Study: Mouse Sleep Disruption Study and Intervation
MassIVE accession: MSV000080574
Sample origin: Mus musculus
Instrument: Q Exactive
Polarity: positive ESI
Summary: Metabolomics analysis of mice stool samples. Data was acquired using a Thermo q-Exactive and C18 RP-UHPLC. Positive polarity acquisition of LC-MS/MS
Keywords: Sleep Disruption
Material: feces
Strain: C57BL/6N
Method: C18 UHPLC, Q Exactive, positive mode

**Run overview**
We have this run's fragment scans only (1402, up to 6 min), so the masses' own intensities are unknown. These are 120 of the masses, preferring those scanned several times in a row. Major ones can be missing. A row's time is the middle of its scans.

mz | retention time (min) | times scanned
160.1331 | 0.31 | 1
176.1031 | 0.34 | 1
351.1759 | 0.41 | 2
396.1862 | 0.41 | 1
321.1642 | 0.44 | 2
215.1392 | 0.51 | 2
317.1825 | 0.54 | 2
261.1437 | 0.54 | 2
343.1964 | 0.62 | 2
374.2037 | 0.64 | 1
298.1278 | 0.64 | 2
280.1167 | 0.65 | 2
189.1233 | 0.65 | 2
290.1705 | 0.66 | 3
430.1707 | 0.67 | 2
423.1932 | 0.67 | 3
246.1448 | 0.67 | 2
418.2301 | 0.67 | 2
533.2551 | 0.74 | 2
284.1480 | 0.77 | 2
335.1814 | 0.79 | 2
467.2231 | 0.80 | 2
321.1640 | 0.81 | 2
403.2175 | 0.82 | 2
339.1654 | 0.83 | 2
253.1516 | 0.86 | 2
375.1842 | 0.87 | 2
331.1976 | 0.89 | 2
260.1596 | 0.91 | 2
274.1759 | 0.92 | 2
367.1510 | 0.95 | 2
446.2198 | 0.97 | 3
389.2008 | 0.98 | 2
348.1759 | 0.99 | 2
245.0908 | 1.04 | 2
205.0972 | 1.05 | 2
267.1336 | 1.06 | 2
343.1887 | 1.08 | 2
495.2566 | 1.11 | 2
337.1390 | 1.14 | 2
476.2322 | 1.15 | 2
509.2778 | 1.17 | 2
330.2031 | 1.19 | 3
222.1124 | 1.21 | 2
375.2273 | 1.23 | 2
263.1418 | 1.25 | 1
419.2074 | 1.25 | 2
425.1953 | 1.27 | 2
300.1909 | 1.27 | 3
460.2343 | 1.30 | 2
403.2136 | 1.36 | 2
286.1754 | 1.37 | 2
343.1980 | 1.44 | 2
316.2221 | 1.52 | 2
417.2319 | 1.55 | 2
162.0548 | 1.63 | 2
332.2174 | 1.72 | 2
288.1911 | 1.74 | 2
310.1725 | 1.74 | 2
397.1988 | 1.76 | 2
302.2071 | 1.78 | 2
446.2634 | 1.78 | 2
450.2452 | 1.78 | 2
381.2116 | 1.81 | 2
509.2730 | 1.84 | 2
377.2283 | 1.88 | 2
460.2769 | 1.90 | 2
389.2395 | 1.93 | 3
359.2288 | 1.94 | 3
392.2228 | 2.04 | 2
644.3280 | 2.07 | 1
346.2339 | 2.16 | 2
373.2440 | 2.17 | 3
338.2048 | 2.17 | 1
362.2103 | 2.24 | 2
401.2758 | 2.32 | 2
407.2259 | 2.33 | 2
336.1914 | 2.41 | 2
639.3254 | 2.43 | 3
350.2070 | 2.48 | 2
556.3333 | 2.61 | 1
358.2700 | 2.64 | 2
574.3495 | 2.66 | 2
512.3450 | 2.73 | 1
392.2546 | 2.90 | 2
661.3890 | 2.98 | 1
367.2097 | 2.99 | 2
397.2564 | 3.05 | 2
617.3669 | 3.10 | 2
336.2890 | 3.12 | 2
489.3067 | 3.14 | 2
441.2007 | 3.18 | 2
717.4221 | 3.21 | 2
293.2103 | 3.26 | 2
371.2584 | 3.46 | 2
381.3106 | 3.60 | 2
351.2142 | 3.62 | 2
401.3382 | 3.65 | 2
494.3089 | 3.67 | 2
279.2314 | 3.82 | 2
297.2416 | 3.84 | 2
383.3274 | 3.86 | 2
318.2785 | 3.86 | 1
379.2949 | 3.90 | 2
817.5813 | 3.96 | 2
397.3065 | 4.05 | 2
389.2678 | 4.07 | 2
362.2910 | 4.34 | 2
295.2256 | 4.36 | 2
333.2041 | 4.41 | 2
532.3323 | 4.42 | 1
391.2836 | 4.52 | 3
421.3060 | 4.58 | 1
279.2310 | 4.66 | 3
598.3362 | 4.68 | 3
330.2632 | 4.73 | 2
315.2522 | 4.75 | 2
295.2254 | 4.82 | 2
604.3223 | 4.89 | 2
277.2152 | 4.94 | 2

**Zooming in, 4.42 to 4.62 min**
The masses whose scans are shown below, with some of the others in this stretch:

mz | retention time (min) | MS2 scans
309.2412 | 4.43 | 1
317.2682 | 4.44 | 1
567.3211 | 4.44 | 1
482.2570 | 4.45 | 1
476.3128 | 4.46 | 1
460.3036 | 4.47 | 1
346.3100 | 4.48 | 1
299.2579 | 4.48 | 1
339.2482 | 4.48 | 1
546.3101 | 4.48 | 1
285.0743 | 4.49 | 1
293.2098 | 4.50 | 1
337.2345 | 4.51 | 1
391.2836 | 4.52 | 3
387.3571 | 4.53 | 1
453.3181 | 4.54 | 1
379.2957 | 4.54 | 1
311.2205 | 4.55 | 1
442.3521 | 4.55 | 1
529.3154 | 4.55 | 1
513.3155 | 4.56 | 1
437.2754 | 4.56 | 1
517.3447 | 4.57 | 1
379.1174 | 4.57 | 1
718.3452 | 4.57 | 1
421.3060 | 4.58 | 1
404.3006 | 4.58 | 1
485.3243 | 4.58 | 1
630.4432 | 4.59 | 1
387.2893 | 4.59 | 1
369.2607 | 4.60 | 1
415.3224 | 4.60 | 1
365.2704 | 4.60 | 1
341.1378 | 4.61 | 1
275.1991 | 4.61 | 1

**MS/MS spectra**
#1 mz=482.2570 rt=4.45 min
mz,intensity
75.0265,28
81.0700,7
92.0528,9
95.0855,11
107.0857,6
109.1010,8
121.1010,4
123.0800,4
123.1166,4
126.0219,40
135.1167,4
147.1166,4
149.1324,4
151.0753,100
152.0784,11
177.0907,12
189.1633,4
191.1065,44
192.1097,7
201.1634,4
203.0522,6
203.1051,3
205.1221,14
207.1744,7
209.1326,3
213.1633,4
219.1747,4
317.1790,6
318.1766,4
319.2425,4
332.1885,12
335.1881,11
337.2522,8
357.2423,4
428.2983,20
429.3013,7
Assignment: C25H40NO6S+; most likely C25H39NO6S as [M+H]+. No structure assigned.
Fragment ions: 357.2423 = C23H33O3+ (C2H7NO3S lost); 337.2522 = C24H33O+; 335.1881 = C16H31O5S+ (C9H9NO lost); 332.1885 = C16H30NO4S+ (C9H10O2 lost); 319.2425 = C24H31+; 317.1790 = C16H29O4S+ (C9H11NO2 lost); 207.1744 = C14H23O+; 205.1221 = C13H17O2+; 203.0522 = C12H11OS+; 201.1634 = C15H21+; 191.1065 = C12H15O2+; 177.0907 = C11H13O2+; 151.0753 = C9H11O2+; 147.1166 = C11H15+; 126.0219 = C2H8NO3S+; 123.1166 = C9H15+; 123.0800 = C8H11O+; 121.1010 = C9H13+; 109.1010 = C8H13+; 107.0857 = C8H11+; 95.0855 = C7H11+; 92.0528 = C3H10NS+; 81.0700 = C6H9+; 75.0265 = C3H7S+
Chance of each structure for C25H39NO6S [M+H]+: CC(=CCCC1(C)CCc2cc(O)c(C)c(C)c2O1)CCCC(C)C(=O)NCCS(=O)(=O)O (in silico) 15%; not listed 85%

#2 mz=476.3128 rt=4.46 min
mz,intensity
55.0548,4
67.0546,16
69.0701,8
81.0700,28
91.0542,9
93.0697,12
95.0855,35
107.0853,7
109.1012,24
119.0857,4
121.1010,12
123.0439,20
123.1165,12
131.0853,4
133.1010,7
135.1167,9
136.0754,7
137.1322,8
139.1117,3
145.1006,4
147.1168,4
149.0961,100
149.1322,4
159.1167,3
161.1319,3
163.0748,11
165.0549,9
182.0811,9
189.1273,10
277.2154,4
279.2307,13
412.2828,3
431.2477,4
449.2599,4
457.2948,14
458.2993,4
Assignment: Best ion formula, uncertain: C31H42NO3+.
Fragment ions: 457.2948 = C31H39NO2+•; 279.2307 = C18H31O2+ (C13H11NO lost); 277.2154 = C18H29O2+ (C13H13NO lost); 189.1273 = C13H17O+; 182.0811 = C9H12NO3+; 165.0549 = C9H9O3+; 163.0748 = C10H11O2+; 149.1322 = C11H17+; 149.0961 = C10H13O+; 145.1006 = C11H13+; 137.1322 = C10H17+; 136.0754 = C8H10NO+; 135.1167 = C10H15+; 133.1010 = C10H13+; 123.1165 = C9H15+; 123.0439 = C7H7O2+; 121.1010 = C9H13+; 119.0857 = C9H11+; 109.1012 = C8H13+; 107.0853 = C8H11+; 95.0855 = C7H11+; 93.0697 = C7H9+; 91.0542 = C7H7+; 81.0700 = C6H9+; 69.0701 = C5H9+; 67.0546 = C5H7+

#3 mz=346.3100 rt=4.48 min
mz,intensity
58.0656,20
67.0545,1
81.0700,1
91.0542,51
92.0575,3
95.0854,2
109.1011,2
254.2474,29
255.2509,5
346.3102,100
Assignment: [M]+ of C23H40NO; a weak lead is CC(=O)CCCCCCCCCCCC[N+](C)(C)Cc1ccccc1 or something close to it. Class: Benzene and substituted derivatives.
Fragment ions: 346.3102 = precursor; 254.2474 = C16H32NO+ (C7H8 lost); 91.0542 = C7H7+; 58.0656 = C3H8N+

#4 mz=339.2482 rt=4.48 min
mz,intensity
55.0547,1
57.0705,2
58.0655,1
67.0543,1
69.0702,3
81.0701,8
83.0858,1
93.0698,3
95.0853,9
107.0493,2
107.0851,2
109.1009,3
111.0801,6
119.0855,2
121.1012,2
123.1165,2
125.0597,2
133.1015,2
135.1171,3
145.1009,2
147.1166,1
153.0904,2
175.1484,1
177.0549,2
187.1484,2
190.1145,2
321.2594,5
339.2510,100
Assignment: Fragments with one fitting formula: 147.1166 C11H15+, 135.1171 C10H15+, 133.1015 C10H13+, 123.1165 C9H15+, 121.1012 C9H13+, 119.0855 C9H11+, 109.1009 C8H13+, 107.0851 C8H11+, 95.0853 C7H11+, 93.0698 C7H9+, 83.0858 C6H11+, 81.0701 C6H9+, 69.0702 C5H9+, 67.0543 C5H7+, 58.0655 C3H8N+, 57.0705 C4H9+, 55.0547 C4H7+.

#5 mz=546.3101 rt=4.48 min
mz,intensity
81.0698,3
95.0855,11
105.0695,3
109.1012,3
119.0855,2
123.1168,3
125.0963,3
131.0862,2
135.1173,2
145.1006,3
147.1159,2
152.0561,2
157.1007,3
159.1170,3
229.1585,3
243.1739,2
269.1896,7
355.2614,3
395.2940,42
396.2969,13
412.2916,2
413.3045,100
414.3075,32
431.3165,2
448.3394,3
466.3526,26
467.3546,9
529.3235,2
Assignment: Best ion formula, uncertain: C27H48NO8S+. This scan alone may not settle the call.

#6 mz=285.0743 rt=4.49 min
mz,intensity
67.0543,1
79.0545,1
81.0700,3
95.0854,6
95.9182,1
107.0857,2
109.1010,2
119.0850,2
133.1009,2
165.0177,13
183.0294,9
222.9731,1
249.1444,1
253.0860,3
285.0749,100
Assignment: Best ion formula, uncertain: C16H13O5+.
Fragment ions: 285.0749 = precursor; 183.0294 = C8H7O5+ (C8H6 lost); 165.0177 = C8H5O4+ (C8H8O lost); 79.0545 = C6H7+; 67.0543 = C5H7+

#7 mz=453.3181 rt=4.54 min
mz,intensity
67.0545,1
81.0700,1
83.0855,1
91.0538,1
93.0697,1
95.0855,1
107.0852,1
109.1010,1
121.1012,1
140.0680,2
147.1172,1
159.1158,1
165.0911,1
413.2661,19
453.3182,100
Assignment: Ion formula C24H46NaO6+; adduct and structure open. Another ion of the same compound would help confirm this.

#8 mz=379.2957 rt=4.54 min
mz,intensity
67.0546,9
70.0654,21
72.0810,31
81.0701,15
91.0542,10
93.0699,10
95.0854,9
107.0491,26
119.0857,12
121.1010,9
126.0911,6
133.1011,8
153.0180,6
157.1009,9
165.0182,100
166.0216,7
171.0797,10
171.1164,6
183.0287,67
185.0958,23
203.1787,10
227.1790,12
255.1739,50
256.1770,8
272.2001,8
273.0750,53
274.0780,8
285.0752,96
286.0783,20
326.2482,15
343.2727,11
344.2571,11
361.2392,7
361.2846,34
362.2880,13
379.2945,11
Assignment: C22H39N2O3+; most likely C22H38N2O3 as [M+H]+. No structure assigned. Some main peaks are unassigned, so the spectrum may be mixed.

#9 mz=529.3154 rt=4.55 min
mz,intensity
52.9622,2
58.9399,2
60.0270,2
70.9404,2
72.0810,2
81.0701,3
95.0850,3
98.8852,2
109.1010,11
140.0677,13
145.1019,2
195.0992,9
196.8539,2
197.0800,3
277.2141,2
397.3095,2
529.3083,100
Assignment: Fragments with one fitting formula: 145.1019 C11H13+, 109.1010 C8H13+, 95.0850 C7H11+, 81.0701 C6H9+, 72.0810 C4H10N+.

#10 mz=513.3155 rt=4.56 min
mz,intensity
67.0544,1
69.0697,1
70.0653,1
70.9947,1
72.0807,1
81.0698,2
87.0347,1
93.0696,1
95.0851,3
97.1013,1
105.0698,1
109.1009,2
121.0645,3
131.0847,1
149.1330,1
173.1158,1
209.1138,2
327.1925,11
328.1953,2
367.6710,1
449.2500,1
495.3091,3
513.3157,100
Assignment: C29H46NaO6+; most likely C29H46O6 as [M+Na]+. No structure assigned. This scan alone may not settle the call.
Fragment ions: 513.3157 = precursor; 495.3091 = C29H44NaO5+ (H2O lost); 327.1925 = C19H28NaO3+ (C10H18O3 lost); 209.1138 = C10H18NaO3+; 149.1330 = C11H17+; 131.0847 = C10H11+; 121.0645 = C8H9O+; 109.1009 = C8H13+; 105.0698 = C8H9+; 97.1013 = C7H13+; 95.0851 = C7H11+; 93.0696 = C7H9+; 81.0698 = C6H9+; 69.0697 = C5H9+; 67.0544 = C5H7+
Chance of each structure for C29H46O6 [M+Na]+: C=C(C)C(CC(O)C(C)(O)C1CCC2C3=CC(=O)C4CC(O)C(O)CC4(C)C3CCC21C)C(C)O 12%; not listed 88%

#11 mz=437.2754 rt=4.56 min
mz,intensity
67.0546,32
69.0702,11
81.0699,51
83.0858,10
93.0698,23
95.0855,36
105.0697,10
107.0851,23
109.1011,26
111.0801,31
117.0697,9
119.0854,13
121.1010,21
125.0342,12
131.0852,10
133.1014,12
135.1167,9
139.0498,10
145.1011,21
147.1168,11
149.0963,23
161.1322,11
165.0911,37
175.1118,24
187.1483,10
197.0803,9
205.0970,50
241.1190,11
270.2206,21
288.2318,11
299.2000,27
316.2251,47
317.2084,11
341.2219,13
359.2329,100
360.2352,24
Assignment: Candidate ion formulas, none certain: C22H37N4O5+ 0.10. Fragments with one fitting formula: 161.1322 C12H17+, 147.1168 C11H15+, 145.1011 C11H13+, 139.0498 C6H7N2O2+, 135.1167 C10H15+, 133.1014 C10H13+, 131.0852 C10H11+, 125.0342 C5H5N2O2+, 121.1010 C9H13+, 119.0854 C9H11+, 117.0697 C9H9+, 109.1011 C8H13+, 107.0851 C8H11+, 105.0697 C8H9+, 95.0855 C7H11+, 93.0698 C7H9+, 83.0858 C6H11+, 81.0699 C6H9+, 69.0702 C5H9+, 67.0546 C5H7+.

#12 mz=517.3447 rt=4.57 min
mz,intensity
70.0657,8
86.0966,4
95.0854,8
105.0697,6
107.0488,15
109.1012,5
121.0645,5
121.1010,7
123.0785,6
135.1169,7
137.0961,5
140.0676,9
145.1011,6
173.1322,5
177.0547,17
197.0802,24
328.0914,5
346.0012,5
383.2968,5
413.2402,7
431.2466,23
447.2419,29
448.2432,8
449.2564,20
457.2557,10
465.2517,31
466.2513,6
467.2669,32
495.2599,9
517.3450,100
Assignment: Fragments with one fitting formula: 173.1322 C13H17+, 145.1011 C11H13+, 135.1169 C10H15+, 121.1010 C9H13+, 109.1012 C8H13+, 105.0697 C8H9+, 95.0854 C7H11+, 86.0966 C5H12N+, 70.0657 C4H8N+. Possible markers: 70.0657 (proline immonium).

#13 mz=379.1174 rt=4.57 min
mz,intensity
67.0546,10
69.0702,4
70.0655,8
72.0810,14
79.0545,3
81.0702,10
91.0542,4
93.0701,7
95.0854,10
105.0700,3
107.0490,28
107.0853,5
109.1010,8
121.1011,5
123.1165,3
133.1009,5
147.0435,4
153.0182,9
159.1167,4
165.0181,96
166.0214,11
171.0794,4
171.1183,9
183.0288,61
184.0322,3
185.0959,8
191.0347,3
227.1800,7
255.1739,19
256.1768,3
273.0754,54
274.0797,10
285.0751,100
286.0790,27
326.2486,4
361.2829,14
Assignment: [M+H]+ of C22H18O6; a weak lead is Phelligrin A, O=C1CC(c2ccc(O)cc2)Oc2cc(O)c(Cc3ccccc3O)c(O)c21 or something close to it.
Fragment ions: 285.0751 = C16H13O5+ (C6H6O lost); 273.0754 = C15H13O5+ (C7H6O lost); 185.0959 = C13H13O+ (C9H6O5 lost); 183.0288 = C8H7O5+ (C14H12O lost); 165.0181 = C8H5O4+; 153.0182 = C7H5O4+; 133.1009 = C10H13+; 107.0853 = C8H11+; 107.0490 = C7H7O+; 95.0854 = C7H11+; 93.0701 = C7H9+; 91.0542 = C7H7+; 81.0702 = C6H9+; 67.0546 = C5H7+
Chance of each structure for C22H18O6 [M+H]+: Phelligrin A, O=C1CC(c2ccc(O)cc2)Oc2cc(O)c(Cc3ccccc3O)c(O)c21 13%; O=C1CC(c2ccc(O)cc2)Oc2c(Cc3ccccc3O)c(O)cc(O)c21 (in silico) 3%; not listed 84%

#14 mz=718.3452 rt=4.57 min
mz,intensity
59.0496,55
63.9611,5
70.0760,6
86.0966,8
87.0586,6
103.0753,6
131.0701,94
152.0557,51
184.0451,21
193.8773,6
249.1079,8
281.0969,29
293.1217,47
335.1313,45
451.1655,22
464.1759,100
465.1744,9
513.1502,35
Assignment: Fragments with one fitting formula: 86.0966 C5H12N+, 59.0496 C3H7O+.

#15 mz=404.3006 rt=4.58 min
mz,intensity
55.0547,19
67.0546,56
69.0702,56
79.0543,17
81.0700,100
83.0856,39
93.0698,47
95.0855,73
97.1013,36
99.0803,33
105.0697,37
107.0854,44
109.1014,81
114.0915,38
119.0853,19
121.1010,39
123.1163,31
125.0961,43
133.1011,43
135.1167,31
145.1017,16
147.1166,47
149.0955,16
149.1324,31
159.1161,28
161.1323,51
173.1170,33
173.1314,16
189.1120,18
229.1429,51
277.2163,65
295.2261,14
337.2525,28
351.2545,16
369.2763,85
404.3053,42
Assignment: Best ion formula, uncertain: C21H42NO6+.
Fragment ions: 351.2545 = C21H35O4+ (2 H2O + NH3 lost); 295.2261 = C18H31O3+; 277.2163 = C18H29O2+; 229.1429 = C12H21O4+ (C9H21NO2 lost); 189.1120 = C9H17O4+; 173.1314 = C13H17+; 173.1170 = C9H17O3+; 161.1323 = C12H17+; 159.1161 = C12H15+; 149.1324 = C11H17+; 149.0955 = C10H13O+; 147.1166 = C11H15+; 145.1017 = C11H13+; 135.1167 = C10H15+; 133.1011 = C10H13+; 125.0961 = C8H13O+; 123.1163 = C9H15+; 121.1010 = C9H13+; 119.0853 = C9H11+; 114.0915 = C6H12NO+; 109.1014 = C8H13+; 107.0854 = C8H11+; 105.0697 = C8H9+; 99.0803 = C6H11O+; 97.1013 = C7H13+; 95.0855 = C7H11+; 93.0698 = C7H9+; 83.0856 = C6H11+; 81.0700 = C6H9+; 79.0543 = C6H7+; 69.0702 = C5H9+; 67.0546 = C5H7+; 55.0547 = C4H7+

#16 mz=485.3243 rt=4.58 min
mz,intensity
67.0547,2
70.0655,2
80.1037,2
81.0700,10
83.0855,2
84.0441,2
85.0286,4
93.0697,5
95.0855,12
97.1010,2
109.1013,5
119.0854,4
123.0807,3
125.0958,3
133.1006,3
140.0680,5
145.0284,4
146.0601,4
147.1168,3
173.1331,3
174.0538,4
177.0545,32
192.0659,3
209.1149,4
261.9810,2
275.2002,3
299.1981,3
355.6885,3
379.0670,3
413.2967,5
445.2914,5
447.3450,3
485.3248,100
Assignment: C28H46NaO5+; most likely C28H46O5 as [M+Na]+. No structure assigned.
Fragment ions: 485.3248 = precursor; 445.2914 = C25H42NaO5+ (C3H4 lost); 299.1981 = C18H28NaO2+ (C10H18O3 lost); 275.2002 = C18H27O2+; 209.1149 = C10H18NaO3+; 177.0545 = C10H9O3+; 173.1331 = C13H17+; 147.1168 = C11H15+; 145.0284 = C9H5O2+; 133.1006 = C10H13+; 125.0958 = C8H13O+; 123.0807 = C8H11O+; 119.0854 = C9H11+; 109.1013 = C8H13+; 97.1010 = C7H13+; 95.0855 = C7H11+; 93.0697 = C7H9+; 85.0286 = C4H5O2+; 83.0855 = C6H11+; 81.0700 = C6H9+; 67.0547 = C5H7+

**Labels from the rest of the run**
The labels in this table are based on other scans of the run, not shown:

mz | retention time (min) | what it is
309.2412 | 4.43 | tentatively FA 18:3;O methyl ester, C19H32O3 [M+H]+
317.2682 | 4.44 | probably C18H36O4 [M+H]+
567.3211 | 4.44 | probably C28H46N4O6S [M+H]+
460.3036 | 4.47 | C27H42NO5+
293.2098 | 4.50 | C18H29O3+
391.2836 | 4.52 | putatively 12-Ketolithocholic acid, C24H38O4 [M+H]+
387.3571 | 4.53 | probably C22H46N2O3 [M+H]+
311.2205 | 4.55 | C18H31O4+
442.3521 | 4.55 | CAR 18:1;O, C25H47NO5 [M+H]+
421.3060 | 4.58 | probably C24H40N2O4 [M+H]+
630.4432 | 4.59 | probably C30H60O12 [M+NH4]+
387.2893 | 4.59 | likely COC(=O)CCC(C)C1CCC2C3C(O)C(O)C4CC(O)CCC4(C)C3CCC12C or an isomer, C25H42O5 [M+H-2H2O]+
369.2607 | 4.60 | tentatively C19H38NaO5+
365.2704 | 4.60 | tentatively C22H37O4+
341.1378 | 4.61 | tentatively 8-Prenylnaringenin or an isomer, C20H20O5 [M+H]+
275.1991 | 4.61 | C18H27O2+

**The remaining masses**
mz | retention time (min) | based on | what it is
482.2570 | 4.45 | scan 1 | probably C25H39NO6S [M+H]+
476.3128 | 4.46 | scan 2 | tentatively C31H42NO3+
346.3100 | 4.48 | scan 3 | tentatively CC(=O)CCCCCCCCCCCC[N+](C)(C)Cc1ccccc1 or an isomer, C23H40NO [M]+, usually a lab contaminant
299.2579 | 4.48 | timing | probably [M+H-H2O]+ of the molecule that gives 317.2682 (C18H36O4)
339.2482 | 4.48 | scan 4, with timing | probably [M+Na]+ of the molecule that gives 317.2682 (C18H36O4)
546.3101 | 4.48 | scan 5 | tentatively C27H48NO8S+
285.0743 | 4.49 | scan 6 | tentatively C16H13O5+
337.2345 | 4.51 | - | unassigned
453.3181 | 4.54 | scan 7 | probably C24H46NaO6+
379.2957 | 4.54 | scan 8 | probably C22H38N2O3 [M+H]+ (the spectrum may be mixed)
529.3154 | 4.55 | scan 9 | unassigned
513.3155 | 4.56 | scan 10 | probably C29H46O6 [M+Na]+
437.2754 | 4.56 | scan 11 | unassigned
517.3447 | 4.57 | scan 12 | unassigned
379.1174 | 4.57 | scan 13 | tentatively Phelligrin A or an isomer, C22H18O6 [M+H]+
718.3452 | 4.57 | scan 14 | unassigned
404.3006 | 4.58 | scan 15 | tentatively C21H42NO6+
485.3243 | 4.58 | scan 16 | probably C28H46O5 [M+Na]+
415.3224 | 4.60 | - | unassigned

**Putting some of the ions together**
- At 4.44 min, 3 masses probably come from one molecule, C18H36O4: 317.2682 [M+H]+, 339.2482 [M+Na]+ and 299.2579 [M+H-H2O]+.